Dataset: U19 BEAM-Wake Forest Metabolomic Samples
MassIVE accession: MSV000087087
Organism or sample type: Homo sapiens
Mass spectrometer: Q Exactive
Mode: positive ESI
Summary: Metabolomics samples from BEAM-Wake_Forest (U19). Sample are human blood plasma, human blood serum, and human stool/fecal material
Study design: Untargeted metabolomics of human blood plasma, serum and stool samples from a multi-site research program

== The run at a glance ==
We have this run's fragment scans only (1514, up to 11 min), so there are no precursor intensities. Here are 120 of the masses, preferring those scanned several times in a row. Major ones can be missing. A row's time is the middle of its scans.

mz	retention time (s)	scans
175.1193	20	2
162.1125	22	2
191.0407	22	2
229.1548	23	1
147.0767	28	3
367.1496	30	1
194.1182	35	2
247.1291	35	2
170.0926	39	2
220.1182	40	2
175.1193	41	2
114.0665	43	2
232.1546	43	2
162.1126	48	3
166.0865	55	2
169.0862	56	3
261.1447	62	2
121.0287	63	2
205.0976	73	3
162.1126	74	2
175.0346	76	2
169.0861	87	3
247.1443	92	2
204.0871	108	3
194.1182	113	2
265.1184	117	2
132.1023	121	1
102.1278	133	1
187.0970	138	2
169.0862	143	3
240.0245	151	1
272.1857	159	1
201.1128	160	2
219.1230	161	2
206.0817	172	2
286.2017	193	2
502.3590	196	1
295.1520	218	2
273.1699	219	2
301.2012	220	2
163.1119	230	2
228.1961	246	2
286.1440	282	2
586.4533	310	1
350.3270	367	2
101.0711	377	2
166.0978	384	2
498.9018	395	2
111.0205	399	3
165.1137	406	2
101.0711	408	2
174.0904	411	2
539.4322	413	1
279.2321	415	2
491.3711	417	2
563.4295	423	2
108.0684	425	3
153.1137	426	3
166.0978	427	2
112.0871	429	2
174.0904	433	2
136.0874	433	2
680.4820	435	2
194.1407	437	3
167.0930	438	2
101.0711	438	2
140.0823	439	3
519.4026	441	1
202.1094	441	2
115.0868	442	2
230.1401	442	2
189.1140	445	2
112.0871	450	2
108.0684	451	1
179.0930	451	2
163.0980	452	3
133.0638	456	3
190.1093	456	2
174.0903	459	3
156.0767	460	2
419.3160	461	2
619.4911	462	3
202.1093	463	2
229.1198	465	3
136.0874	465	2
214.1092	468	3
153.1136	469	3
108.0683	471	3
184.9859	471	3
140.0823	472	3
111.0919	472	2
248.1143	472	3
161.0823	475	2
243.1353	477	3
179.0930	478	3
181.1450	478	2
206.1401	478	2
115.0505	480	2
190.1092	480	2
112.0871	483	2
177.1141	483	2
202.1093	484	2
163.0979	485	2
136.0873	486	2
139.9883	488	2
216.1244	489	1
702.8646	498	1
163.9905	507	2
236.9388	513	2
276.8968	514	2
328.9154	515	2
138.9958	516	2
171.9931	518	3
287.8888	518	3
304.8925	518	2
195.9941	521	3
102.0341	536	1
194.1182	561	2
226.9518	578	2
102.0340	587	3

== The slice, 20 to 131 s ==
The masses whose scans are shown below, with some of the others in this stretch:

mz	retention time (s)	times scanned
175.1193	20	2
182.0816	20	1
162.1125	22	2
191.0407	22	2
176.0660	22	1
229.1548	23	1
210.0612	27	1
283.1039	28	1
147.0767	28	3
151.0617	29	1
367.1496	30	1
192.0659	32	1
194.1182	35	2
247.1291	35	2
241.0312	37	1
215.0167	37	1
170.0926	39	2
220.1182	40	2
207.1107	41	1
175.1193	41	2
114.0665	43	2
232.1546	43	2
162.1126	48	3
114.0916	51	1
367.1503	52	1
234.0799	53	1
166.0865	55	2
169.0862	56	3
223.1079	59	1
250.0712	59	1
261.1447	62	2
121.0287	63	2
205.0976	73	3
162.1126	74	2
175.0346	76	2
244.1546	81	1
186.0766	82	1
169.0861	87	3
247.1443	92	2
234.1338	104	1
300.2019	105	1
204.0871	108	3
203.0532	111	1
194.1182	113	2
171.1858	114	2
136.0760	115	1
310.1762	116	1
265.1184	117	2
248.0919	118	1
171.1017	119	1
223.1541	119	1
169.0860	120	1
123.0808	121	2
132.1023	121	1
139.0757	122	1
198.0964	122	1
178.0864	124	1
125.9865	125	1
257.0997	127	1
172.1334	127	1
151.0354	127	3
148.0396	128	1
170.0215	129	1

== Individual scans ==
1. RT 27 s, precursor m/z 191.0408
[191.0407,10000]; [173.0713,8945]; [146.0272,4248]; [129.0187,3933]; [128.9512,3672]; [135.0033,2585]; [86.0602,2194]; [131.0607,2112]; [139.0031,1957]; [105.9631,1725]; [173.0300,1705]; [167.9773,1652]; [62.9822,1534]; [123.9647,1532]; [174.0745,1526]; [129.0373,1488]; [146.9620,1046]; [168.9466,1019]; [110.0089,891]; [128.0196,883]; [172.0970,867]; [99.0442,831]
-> Likely inorganic or metal-containing ion. This scan alone may not settle the call. Confidence 0.78.

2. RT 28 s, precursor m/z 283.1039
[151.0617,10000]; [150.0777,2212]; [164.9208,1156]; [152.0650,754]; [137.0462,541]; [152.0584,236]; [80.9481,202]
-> C11H15N4O5+; most likely C11H14N4O5 as [M+H]+. No structure assigned. Confidence 0.97.
Structure candidates for C11H14N4O5 [M+H]+, most likely first: 1-Methylinosine, Cn1cnc2c(ncn2C2OC(CO)C(O)C2O)c1=O (0.06); 6-O-methylinosine, COc1ncnc2c1ncn2C1OC(CO)C(O)C1O (0.05); none of these (0.89)
Annotated peaks: m/z 151.0617 C6H7N4O+; m/z 137.0462 C5H5N4O+

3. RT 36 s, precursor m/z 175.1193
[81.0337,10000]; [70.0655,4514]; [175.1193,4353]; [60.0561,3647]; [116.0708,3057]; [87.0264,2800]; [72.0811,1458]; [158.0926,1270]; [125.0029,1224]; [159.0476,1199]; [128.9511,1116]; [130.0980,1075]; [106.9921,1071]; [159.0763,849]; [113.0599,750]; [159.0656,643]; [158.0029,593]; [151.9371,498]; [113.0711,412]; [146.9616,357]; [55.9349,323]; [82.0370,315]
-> C6H15N4O2+; most likely C6H14N4O2 as [M+H]+. No structure assigned. Confidence 0.93.
Structure candidates for C6H14N4O2 [M+H]+, most likely first: Arginine, NC(N)=NCCCC(N)C(=O)O (0.35); none of these (0.65)
Annotated peaks: m/z 175.1193 C6H15N4O2+ precursor; m/z 158.0926 C6H12N3O2+ (NH3 lost); m/z 130.0980 C5H12N3O+ (CH3NO lost); m/z 116.0708 C5H10NO2+ (CH5N3 lost); m/z 113.0711 C5H9N2O+ (CH6N2O lost); m/z 72.0811 C4H10N+; m/z 70.0655 C4H8N+

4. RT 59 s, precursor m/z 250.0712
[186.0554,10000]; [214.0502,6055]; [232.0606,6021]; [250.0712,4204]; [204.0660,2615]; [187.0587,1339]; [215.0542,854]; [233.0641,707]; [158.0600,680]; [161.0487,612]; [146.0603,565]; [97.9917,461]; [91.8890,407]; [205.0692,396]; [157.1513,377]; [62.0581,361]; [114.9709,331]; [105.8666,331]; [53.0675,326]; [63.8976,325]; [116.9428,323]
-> C12H12NO5+; most likely C12H11NO5 as [M+H]+. No structure assigned. Confidence 0.96.
Structure candidates for C12H11NO5 [M+H]+, most likely first: 2,3-dihydroxy-3-(4-oxo-1H-quinolin-8-yl)propanoic acid, O=C(O)C(O)C(O)c1cccc2c(=O)cc[nH]c12 (0.28); none of these (0.72)
Annotated peaks: m/z 250.0712 C12H12NO5+ precursor; m/z 232.0606 C12H10NO4+ (H2O lost); m/z 214.0502 C12H8NO3+ (2 H2O lost); m/z 204.0660 C11H10NO3+ (CH2O2 lost); m/z 186.0554 C11H8NO2+ (CH2O2 + H2O lost); m/z 158.0600 C10H8NO+ (C2H4O4 lost); m/z 146.0603 C9H8NO+

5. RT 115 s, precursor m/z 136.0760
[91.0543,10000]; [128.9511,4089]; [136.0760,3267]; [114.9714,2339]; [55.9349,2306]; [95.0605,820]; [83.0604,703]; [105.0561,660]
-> Ion formula C8H10NO+; adduct and structure open. This scan alone may not settle the call. Confidence 0.98.
Annotated peaks: m/z 136.0760 C8H10NO+ precursor; m/z 91.0543 C7H7+ (CH3NO lost)

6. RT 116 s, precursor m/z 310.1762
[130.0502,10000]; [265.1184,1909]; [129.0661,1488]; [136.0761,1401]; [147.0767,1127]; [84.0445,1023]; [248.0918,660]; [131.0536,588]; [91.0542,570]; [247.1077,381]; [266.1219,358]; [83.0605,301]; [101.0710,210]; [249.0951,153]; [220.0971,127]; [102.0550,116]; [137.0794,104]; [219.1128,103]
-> Ion formula probably C15H24N3O4+. Confidence 0.89. Class: Carboxylic acids and derivatives.
Annotated peaks: m/z 265.1184 C13H17N2O4+ (C2H7N lost); m/z 147.0767 C5H11N2O3+; m/z 136.0761 C8H10NO+; m/z 130.0502 C5H8NO3+; m/z 129.0661 C5H9N2O2+; m/z 91.0542 C7H7+; m/z 84.0445 C4H6NO+

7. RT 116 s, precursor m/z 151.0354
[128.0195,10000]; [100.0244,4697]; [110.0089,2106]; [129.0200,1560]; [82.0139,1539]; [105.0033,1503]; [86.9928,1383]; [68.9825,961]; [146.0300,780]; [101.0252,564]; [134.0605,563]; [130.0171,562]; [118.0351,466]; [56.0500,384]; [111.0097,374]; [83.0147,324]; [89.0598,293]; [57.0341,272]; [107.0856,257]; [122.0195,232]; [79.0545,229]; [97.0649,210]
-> Likely magnesium adduct ion: MgC5H7N2O2+. Confidence 0.79.

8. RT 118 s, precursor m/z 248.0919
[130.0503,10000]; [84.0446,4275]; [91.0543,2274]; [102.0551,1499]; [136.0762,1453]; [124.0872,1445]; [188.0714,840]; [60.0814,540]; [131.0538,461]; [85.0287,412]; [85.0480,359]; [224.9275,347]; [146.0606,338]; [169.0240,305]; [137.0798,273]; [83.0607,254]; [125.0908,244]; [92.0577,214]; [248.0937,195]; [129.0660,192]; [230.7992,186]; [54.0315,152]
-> [M+H-H2O]+ of C13H15NO5; a weak lead is N-Phenylacetylglutamic acid, O=C(O)CCC(NC(=O)Cc1ccccc1)C(=O)O or something close to it. Confidence 0.62. Class: Carboxylic acids and derivatives.
Structure candidates for C13H15NO5 [M+H-H2O]+, most likely first: N-Phenylacetylglutamic acid, O=C(O)CCC(NC(=O)Cc1ccccc1)C(=O)O (0.44); none of these (0.56)
Annotated peaks: m/z 248.0937 C13H14NO4+ precursor; m/z 188.0714 C11H10NO2+ (C2H4O2 lost); m/z 136.0762 C8H10NO+; m/z 130.0503 C5H8NO3+; m/z 102.0551 C4H8NO2+; m/z 91.0543 C7H7+; m/z 85.0287 C4H5O2+; m/z 84.0446 C4H6NO+

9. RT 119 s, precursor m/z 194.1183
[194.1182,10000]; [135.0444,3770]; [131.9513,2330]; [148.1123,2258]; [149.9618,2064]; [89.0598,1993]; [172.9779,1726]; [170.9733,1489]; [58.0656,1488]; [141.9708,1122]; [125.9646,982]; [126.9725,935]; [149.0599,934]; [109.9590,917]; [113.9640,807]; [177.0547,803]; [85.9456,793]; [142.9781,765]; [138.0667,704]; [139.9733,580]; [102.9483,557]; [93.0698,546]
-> Ion formula probably C11H16NO2+. This scan alone may not settle the call.

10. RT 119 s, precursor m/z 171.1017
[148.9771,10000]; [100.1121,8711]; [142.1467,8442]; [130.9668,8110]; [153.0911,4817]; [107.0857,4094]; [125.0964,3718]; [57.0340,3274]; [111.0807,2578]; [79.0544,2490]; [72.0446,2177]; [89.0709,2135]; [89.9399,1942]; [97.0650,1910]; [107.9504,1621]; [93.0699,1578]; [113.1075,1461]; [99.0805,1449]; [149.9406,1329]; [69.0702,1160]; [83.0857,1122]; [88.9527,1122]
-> C9H15O3+; most likely C9H14O3 as [M+H]+. No structure assigned. Some main peaks are unassigned, so the spectrum may be mixed.

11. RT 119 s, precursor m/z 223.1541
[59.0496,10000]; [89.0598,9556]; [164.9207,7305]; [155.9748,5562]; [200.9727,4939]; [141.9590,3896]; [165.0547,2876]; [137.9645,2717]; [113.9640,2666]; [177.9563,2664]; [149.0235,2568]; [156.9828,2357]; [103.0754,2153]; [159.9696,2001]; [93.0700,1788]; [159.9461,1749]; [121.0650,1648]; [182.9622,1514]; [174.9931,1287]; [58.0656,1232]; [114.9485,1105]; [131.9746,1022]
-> C10H23O5+; most likely C10H22O5 as [M+H]+. No structure assigned. Some main peaks are unassigned, so the spectrum may be mixed.

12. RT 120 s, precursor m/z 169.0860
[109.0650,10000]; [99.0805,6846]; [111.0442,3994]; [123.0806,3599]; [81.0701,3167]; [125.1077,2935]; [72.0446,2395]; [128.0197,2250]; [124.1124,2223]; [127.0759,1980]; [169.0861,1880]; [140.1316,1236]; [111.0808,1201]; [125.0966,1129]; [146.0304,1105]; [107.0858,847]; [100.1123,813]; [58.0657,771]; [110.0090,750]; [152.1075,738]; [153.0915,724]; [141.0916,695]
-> C9H13O3+; most likely C9H12O3 as [M+H]+. No structure assigned. Confidence 0.78.
Structure candidates for C9H12O3 [M+H]+, most likely first: 4,4-dimethyl-3-(2-oxopropylidene)oxolan-2-one, CC(=O)C=C1C(=O)OCC1(C)C (0.19); Epoxyoxophorone, CC1(C)CC(=O)C2OC2(C)C1=O (0.10); none of these (0.71)
Annotated peaks: m/z 169.0861 C9H13O3+ precursor; m/z 141.0916 C8H13O2+ (CO lost); m/z 127.0759 C7H11O2+ (C2H2O lost); m/z 125.0966 C8H13O+ (CO2 lost); m/z 123.0806 C8H11O+ (CH2O2 lost); m/z 111.0808 C7H11O+ (C2H2O2 lost); m/z 111.0442 C6H7O2+ (C3H6O lost); m/z 109.0650 C7H9O+ (C2H4O2 lost); m/z 107.0858 C8H11+ (CH2O3 lost); m/z 99.0805 C6H11O+ (C3H2O2 lost); m/z 81.0701 C6H9+ (C3H4O3 lost)

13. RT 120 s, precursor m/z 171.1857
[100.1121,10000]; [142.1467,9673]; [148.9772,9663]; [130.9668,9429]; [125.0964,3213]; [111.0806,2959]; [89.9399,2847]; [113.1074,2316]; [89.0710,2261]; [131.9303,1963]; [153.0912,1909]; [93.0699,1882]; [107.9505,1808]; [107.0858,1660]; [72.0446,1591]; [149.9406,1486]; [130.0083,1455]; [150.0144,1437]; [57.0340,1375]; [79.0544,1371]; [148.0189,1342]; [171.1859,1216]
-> Ion formula C10H23N2+; adduct and structure open. This scan alone may not settle the call. Some main peaks are unassigned, so the spectrum may be mixed.

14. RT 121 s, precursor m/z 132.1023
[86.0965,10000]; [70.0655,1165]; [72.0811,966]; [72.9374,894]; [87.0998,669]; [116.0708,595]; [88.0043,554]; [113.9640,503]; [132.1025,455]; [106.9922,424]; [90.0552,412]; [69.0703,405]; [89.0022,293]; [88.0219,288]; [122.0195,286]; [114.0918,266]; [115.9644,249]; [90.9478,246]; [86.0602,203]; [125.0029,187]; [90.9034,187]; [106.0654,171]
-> [M+H]+ of C6H13NO2; a weak lead is Leucine, CC(C)CC(N)C(=O)O or something close to it. Confidence 0.66. Class: Carboxylic acids and derivatives.
Annotated peaks: m/z 132.1025 C6H14NO2+ precursor; m/z 116.0708 C5H10NO2+ (CH4 lost); m/z 90.0552 C3H8NO2+ (C3H6 lost); m/z 86.0965 C5H12N+ (CH2O2 lost); m/z 72.0811 C4H10N+ (C2H4O2 lost); m/z 70.0655 C4H8N+ (C2H6O2 lost); m/z 69.0703 C5H9+ (CH5NO2 lost)

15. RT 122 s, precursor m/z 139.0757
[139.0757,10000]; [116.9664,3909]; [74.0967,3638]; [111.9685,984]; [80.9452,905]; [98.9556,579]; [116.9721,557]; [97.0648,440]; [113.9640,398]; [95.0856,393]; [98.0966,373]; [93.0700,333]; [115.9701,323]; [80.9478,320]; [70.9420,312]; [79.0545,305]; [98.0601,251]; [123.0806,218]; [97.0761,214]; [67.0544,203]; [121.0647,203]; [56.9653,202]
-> Ion formula probably C8H11O2+. This scan alone may not settle the call.

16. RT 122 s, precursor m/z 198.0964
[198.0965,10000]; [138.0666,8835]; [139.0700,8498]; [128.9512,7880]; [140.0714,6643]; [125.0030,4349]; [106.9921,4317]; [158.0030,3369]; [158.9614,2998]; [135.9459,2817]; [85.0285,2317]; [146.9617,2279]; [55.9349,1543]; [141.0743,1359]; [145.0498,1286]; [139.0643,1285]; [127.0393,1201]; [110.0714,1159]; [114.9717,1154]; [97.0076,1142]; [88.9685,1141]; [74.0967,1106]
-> By mass alone: 74.0967 C4H12N+.

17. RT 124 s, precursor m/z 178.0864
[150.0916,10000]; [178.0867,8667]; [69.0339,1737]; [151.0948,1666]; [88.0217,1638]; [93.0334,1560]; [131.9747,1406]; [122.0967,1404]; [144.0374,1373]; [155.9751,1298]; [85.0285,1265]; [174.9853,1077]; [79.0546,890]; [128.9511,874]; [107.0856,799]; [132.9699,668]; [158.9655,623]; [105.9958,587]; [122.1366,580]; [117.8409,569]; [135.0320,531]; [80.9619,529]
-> C10H12NO2+; most likely C10H11NO2 as [M+H]+. No structure assigned. This scan alone may not settle the call. Confidence 0.81.
Annotated peaks: m/z 178.0867 C10H12NO2+ precursor; m/z 150.0916 C9H12NO+ (CO lost); m/z 122.0967 C8H12N+ (C2O2 lost); m/z 107.0856 C8H11+ (C2HNO2 lost); m/z 93.0334 C6H5O+ (C4H7NO lost); m/z 85.0285 C4H5O2+ (C6H7N lost); m/z 79.0546 C6H7+ (C4H5NO2 lost); m/z 69.0339 C4H5O+

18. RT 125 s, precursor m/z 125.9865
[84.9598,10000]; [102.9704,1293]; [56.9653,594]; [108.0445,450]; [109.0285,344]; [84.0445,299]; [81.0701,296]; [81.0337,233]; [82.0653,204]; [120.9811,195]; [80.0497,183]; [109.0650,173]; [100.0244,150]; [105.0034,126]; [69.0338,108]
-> Likely calcium adduct ion: CaC3H4NO2+. Confidence 0.65.

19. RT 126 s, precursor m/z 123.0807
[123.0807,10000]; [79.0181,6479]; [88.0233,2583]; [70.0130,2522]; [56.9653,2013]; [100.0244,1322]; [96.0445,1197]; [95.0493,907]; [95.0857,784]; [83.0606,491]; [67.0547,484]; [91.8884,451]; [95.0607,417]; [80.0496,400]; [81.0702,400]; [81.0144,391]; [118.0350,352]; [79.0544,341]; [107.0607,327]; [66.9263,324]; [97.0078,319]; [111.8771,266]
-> C8H11O+; most likely C8H10O as [M+H]+. No structure assigned.

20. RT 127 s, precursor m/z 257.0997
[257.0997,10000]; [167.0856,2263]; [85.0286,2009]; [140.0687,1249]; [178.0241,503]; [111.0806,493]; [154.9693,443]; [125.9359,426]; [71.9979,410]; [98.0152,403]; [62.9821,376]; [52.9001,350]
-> Ion formula C10H18NaO6+; adduct and structure open. Another ion of the same compound would help confirm this.

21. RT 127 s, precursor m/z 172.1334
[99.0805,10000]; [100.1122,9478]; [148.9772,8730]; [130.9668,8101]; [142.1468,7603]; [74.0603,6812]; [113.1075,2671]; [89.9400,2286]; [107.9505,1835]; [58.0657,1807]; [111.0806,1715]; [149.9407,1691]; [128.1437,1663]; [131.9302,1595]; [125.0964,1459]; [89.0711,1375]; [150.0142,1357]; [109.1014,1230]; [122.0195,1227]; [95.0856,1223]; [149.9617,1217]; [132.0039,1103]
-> C9H18NO2+; most likely C9H17NO2 as [M+H]+. No structure assigned. Some main peaks are unassigned, so the spectrum may be mixed.

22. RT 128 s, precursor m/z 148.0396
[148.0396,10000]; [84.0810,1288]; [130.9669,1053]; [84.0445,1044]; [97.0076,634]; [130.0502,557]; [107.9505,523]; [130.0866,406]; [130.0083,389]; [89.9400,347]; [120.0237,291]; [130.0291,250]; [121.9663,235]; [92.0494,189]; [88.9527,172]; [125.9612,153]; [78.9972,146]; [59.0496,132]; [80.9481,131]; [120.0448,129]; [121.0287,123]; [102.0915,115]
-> Ion formula probably C8H6NO2+. The call may need more than this one scan.

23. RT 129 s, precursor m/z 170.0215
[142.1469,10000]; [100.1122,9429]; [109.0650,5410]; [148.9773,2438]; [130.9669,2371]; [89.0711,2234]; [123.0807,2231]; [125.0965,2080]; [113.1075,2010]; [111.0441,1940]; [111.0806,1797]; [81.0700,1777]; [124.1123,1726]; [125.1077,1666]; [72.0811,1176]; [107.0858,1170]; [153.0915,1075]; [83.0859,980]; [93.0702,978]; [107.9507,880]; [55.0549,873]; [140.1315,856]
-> Not annotated.

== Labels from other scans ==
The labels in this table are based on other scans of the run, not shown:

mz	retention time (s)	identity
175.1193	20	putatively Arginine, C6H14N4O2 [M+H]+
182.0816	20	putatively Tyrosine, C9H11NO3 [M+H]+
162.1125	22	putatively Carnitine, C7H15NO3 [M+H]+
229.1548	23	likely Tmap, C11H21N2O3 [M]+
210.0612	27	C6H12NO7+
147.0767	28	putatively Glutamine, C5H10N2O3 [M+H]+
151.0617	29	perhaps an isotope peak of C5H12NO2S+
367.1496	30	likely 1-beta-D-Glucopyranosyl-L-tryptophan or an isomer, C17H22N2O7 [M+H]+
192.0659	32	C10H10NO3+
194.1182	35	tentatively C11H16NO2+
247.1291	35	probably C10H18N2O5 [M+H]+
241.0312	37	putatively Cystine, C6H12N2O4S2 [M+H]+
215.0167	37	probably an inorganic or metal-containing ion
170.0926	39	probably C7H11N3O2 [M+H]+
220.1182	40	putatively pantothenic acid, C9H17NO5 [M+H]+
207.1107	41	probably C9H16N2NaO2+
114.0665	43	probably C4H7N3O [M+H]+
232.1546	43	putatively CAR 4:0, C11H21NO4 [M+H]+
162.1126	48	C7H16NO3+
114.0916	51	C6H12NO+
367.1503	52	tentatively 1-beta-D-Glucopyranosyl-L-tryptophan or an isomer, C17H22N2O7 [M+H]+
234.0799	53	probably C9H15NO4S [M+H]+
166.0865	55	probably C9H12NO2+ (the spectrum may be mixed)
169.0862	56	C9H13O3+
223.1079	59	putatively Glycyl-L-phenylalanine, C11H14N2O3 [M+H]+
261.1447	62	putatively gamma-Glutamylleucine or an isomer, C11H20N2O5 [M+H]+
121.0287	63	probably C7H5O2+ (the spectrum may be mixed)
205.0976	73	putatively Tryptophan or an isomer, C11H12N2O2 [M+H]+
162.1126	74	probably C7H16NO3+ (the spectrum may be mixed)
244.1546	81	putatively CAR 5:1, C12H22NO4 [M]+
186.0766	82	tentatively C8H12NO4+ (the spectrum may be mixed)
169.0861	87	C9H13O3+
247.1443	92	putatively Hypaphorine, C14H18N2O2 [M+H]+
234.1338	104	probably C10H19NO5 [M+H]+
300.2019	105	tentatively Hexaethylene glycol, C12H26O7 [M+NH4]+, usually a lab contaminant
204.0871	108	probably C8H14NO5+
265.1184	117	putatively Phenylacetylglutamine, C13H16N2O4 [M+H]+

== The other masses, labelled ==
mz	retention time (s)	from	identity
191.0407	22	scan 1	probably an inorganic or metal-containing ion
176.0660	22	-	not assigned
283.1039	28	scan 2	probably C11H14N4O5 [M+H]+
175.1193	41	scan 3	probably C6H14N4O2 [M+H]+
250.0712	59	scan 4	probably C12H11NO5 [M+H]+
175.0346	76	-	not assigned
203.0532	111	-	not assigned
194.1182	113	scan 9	tentatively C11H16NO2+
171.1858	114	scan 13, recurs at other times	probably C10H23N2+ (the spectrum may be mixed) (perhaps background, or a peak's tail)
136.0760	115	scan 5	probably C8H10NO+
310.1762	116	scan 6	tentatively C15H24N3O4+
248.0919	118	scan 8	tentatively N-Phenylacetylglutamic acid or an isomer, C13H15NO5 [M+H-H2O]+
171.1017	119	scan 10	probably C9H14O3 [M+H]+ (the spectrum may be mixed)
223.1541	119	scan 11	probably C10H22O5 [M+H]+ (the spectrum may be mixed)
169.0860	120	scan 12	probably C9H12O3 [M+H]+
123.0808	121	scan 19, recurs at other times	probably C8H10O [M+H]+ (perhaps background, or a peak's tail)
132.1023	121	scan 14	tentatively Leucine or an isomer, C6H13NO2 [M+H]+
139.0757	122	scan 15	tentatively C8H11O2+
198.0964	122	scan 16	not assigned
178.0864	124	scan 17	probably C10H11NO2 [M+H]+
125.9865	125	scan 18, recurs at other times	probably a calcium adduct ion (perhaps background, or a peak's tail)
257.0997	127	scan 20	probably C10H18NaO6+
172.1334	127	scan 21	probably C9H17NO2 [M+H]+ (the spectrum may be mixed)
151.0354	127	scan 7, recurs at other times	probably a magnesium adduct ion (perhaps background, or a peak's tail)
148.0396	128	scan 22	tentatively C8H6NO2+
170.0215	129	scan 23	not assigned